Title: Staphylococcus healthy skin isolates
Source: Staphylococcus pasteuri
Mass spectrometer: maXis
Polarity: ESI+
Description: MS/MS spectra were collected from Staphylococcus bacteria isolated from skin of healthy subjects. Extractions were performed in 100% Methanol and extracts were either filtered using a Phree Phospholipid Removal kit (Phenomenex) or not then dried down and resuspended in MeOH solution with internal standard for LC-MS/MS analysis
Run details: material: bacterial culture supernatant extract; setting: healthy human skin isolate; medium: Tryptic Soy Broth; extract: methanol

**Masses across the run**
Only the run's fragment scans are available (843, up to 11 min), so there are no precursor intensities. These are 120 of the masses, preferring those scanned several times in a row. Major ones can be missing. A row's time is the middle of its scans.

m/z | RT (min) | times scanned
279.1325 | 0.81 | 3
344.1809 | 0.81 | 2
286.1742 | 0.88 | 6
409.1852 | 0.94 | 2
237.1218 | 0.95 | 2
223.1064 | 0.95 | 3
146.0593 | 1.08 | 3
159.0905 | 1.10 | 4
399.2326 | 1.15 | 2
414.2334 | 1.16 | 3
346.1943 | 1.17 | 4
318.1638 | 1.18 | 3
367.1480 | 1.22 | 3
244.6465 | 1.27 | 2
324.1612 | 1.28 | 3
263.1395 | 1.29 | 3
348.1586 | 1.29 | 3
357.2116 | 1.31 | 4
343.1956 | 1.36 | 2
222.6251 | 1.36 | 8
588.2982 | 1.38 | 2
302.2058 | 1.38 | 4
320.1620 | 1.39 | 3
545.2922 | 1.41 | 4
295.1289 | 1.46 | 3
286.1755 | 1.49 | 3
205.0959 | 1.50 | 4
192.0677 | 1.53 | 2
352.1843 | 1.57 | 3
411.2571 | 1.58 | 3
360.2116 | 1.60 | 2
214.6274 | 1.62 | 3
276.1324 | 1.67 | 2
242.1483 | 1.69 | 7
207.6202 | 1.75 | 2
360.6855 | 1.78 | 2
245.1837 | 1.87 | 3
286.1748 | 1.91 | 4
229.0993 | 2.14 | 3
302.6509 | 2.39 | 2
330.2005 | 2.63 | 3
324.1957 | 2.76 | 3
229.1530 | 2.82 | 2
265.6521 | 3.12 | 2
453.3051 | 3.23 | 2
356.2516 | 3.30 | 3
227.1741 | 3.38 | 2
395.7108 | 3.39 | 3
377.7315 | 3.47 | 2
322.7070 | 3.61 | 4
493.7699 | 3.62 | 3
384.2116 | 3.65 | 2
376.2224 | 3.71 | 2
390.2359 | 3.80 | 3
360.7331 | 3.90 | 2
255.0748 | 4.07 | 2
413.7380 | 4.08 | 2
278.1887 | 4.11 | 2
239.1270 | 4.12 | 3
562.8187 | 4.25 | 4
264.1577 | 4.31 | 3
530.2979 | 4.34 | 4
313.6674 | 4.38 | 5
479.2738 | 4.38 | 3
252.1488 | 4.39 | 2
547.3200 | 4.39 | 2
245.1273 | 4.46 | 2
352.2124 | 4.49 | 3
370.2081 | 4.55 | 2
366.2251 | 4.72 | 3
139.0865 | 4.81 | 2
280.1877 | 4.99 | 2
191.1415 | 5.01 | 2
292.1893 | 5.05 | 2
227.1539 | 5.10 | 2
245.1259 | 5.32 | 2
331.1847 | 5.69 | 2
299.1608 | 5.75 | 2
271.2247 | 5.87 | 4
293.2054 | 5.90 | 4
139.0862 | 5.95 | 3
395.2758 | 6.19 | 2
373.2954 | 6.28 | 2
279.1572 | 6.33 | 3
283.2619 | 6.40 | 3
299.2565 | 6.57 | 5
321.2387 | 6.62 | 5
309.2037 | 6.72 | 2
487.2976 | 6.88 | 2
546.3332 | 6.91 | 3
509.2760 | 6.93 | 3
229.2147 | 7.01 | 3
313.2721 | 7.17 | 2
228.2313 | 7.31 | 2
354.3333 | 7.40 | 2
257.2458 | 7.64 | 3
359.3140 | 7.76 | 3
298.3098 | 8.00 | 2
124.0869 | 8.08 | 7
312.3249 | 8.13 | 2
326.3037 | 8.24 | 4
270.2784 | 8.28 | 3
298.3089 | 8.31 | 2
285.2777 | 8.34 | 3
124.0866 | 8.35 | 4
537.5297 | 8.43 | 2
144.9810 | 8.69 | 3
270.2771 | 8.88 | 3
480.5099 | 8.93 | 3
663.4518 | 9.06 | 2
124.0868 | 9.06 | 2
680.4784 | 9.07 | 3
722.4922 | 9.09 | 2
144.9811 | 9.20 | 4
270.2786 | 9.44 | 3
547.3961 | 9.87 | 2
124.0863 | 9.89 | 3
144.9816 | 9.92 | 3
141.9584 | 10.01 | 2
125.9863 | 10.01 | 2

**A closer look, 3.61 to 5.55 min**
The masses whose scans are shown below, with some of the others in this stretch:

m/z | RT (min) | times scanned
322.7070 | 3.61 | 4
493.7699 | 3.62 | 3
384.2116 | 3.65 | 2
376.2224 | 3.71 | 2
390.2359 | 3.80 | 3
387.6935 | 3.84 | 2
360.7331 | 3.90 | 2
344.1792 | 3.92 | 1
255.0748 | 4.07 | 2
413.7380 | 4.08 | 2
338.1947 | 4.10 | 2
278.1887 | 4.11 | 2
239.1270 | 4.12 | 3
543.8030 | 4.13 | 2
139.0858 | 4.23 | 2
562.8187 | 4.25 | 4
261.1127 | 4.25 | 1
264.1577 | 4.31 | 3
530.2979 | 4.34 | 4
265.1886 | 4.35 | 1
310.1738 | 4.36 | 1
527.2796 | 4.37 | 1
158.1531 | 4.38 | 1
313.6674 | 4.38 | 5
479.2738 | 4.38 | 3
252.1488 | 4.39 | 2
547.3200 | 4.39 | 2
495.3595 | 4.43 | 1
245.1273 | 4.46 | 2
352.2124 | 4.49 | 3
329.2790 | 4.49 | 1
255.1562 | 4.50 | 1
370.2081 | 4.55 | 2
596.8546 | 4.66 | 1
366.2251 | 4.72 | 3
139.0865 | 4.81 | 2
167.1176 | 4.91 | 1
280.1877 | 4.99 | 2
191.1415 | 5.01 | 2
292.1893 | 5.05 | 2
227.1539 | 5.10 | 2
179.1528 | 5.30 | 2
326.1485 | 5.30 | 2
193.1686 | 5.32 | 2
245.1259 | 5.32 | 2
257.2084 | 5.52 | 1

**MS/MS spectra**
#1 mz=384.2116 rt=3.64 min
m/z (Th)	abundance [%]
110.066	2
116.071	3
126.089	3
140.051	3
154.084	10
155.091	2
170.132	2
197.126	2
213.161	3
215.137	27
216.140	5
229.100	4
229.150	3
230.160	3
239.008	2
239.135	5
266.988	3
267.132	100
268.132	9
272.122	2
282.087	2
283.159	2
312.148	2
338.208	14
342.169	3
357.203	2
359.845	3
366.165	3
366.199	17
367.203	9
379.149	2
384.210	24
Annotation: Fragments: 366.199 C18H28N3O5+, 338.208 C17H28N3O4+, 267.132 C13H19N2O4+, 215.137 C10H19N2O3+, 154.084 C3H12N3O4+. C18H30N3O6+; most likely C18H29N3O6 as [M+H]+. No structure assigned. (p = 0.92)

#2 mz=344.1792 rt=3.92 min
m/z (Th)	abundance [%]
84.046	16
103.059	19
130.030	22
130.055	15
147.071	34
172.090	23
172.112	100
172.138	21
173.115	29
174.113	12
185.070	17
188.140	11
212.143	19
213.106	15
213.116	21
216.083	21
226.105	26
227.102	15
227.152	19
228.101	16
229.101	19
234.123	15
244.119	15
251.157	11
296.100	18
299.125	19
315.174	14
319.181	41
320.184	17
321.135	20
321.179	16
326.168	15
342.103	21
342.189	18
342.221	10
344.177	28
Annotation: Losses from the precursor: H2O to 326.168. Low-mass fragments fit 84.046 C4H6NO+. Formula: undetermined. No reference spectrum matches.

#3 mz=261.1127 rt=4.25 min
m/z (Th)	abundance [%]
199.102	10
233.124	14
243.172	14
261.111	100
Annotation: Best ion formula, uncertain: C15H17O4+. This scan alone may not settle the call.

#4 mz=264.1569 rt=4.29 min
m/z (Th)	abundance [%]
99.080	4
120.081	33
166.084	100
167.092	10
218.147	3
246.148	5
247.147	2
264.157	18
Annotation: Assigned ions: 166.084 C9H12NO2+, 120.081 C8H10N+. Tentatively Phe-C6:0, CCCCCC(=O)NC(Cc1ccccc1)C(=O)O (C15H21NO3, [M+H]+). (p = 0.64). Likely class: Carboxylic acids and derivatives.
Ranked candidates for C15H21NO3 [M+H]+: Phe-C6:0, CCCCCC(=O)NC(Cc1ccccc1)C(=O)O (0.64) | 2-(4-methylpentanoylamino)-3-phenylpropanoic acid, CC(C)CCC(=O)NC(Cc1ccccc1)C(=O)O (0.07) | none of these (0.29)

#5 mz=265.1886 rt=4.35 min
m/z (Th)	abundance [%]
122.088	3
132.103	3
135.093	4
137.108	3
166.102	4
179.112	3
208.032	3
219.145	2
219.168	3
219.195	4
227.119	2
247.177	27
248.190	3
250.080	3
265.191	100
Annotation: Losses from the precursor: H2O to 247.177. Composition C15H25N2O2+; not identified further. This scan alone may not settle the call. (p = 0.91)

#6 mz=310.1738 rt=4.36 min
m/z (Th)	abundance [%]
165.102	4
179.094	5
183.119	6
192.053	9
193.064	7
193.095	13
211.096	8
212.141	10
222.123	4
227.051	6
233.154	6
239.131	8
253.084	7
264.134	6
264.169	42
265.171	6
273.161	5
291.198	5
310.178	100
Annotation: Losses from the precursor: CH2O2 to 264.169, C2H6O to 264.134. Best ion formula, uncertain: C15H24N3O4+. The call may need more than this one scan. (p = 0.62)

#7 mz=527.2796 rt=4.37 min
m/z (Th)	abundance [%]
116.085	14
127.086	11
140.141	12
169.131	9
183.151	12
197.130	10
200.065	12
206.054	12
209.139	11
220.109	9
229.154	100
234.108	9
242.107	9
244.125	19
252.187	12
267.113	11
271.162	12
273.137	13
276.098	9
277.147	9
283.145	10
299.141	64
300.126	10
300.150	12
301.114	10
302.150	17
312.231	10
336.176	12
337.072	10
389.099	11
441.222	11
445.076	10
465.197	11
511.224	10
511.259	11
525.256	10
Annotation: Best ion formula, uncertain: C23H39N6O8+. The call may need more than this one scan. (p = 0.62)

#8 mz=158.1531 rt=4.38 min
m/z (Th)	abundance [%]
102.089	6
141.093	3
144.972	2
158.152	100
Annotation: Composition C9H20NO+; not identified further. This scan alone may not settle the call.

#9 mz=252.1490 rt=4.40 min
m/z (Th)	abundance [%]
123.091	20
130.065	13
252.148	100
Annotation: Assigned product ions: 130.065 C9H8N+, 123.091 C7H11N2+. C16H18N3+; most likely C16H17N3 as [M+H]+. No structure assigned. (p = 0.92) Likely class: Indoles and derivatives.

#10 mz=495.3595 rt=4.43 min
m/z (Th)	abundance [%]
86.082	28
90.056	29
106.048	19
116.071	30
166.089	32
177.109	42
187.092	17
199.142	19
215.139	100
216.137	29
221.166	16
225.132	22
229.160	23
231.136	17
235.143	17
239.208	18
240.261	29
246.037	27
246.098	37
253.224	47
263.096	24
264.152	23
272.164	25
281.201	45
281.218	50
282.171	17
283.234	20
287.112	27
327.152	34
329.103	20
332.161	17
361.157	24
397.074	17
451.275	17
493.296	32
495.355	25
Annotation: Low-mass fragments fit 116.071 C5H10NO2+, 106.048 C3H8NO3+, 90.056 C3H8NO2+. Formula: undetermined. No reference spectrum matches.

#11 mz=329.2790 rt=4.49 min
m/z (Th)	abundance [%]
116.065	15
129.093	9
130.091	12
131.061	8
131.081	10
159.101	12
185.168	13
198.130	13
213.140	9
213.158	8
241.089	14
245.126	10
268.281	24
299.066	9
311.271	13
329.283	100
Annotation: Losses from the precursor: H2O to 311.271. Best ion formula, uncertain: C18H37N2O3+. This scan alone may not settle the call.

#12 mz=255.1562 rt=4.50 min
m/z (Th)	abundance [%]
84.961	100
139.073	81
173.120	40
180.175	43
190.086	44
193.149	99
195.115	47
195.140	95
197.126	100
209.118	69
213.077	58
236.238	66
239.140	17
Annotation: Best ion formula, uncertain: C14H23O4+. The call may need more than this one scan.

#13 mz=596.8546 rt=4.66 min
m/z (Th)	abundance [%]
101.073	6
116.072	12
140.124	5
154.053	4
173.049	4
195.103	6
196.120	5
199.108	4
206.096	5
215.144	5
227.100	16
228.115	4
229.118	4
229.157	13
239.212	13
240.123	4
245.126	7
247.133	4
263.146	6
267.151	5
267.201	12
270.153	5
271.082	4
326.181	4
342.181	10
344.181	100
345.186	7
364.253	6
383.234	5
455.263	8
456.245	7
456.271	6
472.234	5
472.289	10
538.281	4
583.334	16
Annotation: Low-mass fragments fit 116.072 C5H10NO2+, 101.073 C4H9N2O+. Formula: undetermined. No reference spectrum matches.

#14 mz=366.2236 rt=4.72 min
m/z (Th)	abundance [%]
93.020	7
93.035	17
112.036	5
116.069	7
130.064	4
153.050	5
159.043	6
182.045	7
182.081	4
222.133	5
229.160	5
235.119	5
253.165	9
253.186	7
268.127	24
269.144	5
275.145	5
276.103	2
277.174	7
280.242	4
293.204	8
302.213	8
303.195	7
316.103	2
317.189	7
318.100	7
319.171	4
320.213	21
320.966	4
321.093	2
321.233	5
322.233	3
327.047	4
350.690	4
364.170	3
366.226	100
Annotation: Losses from the precursor: CO2 to 322.233. Low-mass fragments fit 116.069 C5H10NO2+. Formula: undetermined. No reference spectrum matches.

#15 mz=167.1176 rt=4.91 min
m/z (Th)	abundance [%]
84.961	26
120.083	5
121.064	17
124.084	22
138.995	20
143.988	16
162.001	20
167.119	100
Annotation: Best ion formula, uncertain: C9H15N2O+. Another ion of the same compound would help confirm this.

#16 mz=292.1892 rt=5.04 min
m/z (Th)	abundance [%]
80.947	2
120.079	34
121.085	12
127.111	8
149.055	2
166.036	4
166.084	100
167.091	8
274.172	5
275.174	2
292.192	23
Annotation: Fragments: 166.084 C9H12NO2+, 120.079 C8H10N+. [M+H]+ of C17H25NO3. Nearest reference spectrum Phe-C8:0, CCCCCCCC(=O)NC(Cc1ccccc1)C(=O)O; the fit is partial, so an isomer is as likely.

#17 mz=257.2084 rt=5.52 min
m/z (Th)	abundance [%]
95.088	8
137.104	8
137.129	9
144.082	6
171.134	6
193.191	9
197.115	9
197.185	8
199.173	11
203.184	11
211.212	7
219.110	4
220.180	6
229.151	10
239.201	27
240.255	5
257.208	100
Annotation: Losses from the precursor: CH2O2 + H2O to 193.191. Best ion formula, uncertain: C15H29O3+. This scan alone may not settle the call.

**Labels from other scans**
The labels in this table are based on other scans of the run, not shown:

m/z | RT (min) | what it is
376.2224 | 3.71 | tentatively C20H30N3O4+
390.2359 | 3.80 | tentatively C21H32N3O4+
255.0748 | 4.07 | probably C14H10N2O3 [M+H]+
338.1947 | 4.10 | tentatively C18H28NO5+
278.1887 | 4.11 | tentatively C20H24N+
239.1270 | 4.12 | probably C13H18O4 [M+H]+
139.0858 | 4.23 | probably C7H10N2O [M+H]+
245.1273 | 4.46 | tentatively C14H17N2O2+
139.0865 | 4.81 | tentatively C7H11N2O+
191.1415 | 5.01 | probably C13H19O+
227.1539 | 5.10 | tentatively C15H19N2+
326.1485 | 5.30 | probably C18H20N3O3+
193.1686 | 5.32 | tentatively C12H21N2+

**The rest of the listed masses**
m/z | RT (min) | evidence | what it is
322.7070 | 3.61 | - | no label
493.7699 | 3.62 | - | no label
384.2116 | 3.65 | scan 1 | probably C18H29N3O6 [M+H]+
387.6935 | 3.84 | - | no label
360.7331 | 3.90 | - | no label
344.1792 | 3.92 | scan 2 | no label
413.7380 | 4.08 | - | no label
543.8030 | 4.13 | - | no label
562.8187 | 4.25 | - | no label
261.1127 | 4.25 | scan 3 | tentatively C15H17O4+
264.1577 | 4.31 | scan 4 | tentatively Phe-C6:0, C15H21NO3 [M+H]+
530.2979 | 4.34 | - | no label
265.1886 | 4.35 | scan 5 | probably C15H25N2O2+
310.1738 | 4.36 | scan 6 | tentatively C15H24N3O4+
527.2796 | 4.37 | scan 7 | tentatively C23H39N6O8+
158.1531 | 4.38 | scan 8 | probably C9H20NO+
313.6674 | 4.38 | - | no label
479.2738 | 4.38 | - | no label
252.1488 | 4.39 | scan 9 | probably C16H17N3 [M+H]+
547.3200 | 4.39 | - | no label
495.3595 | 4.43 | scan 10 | no label
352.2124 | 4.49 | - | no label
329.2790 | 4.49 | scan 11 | tentatively C18H37N2O3+
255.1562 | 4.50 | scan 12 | tentatively C14H23O4+
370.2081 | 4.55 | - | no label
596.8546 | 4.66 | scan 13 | no label
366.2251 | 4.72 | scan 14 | no label
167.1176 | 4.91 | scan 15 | tentatively C9H15N2O+
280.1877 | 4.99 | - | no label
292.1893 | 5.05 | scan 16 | tentatively Phe-C8:0 or an isomer, C17H25NO3 [M+H]+
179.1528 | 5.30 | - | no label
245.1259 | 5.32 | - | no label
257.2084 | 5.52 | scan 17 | tentatively C15H29O3+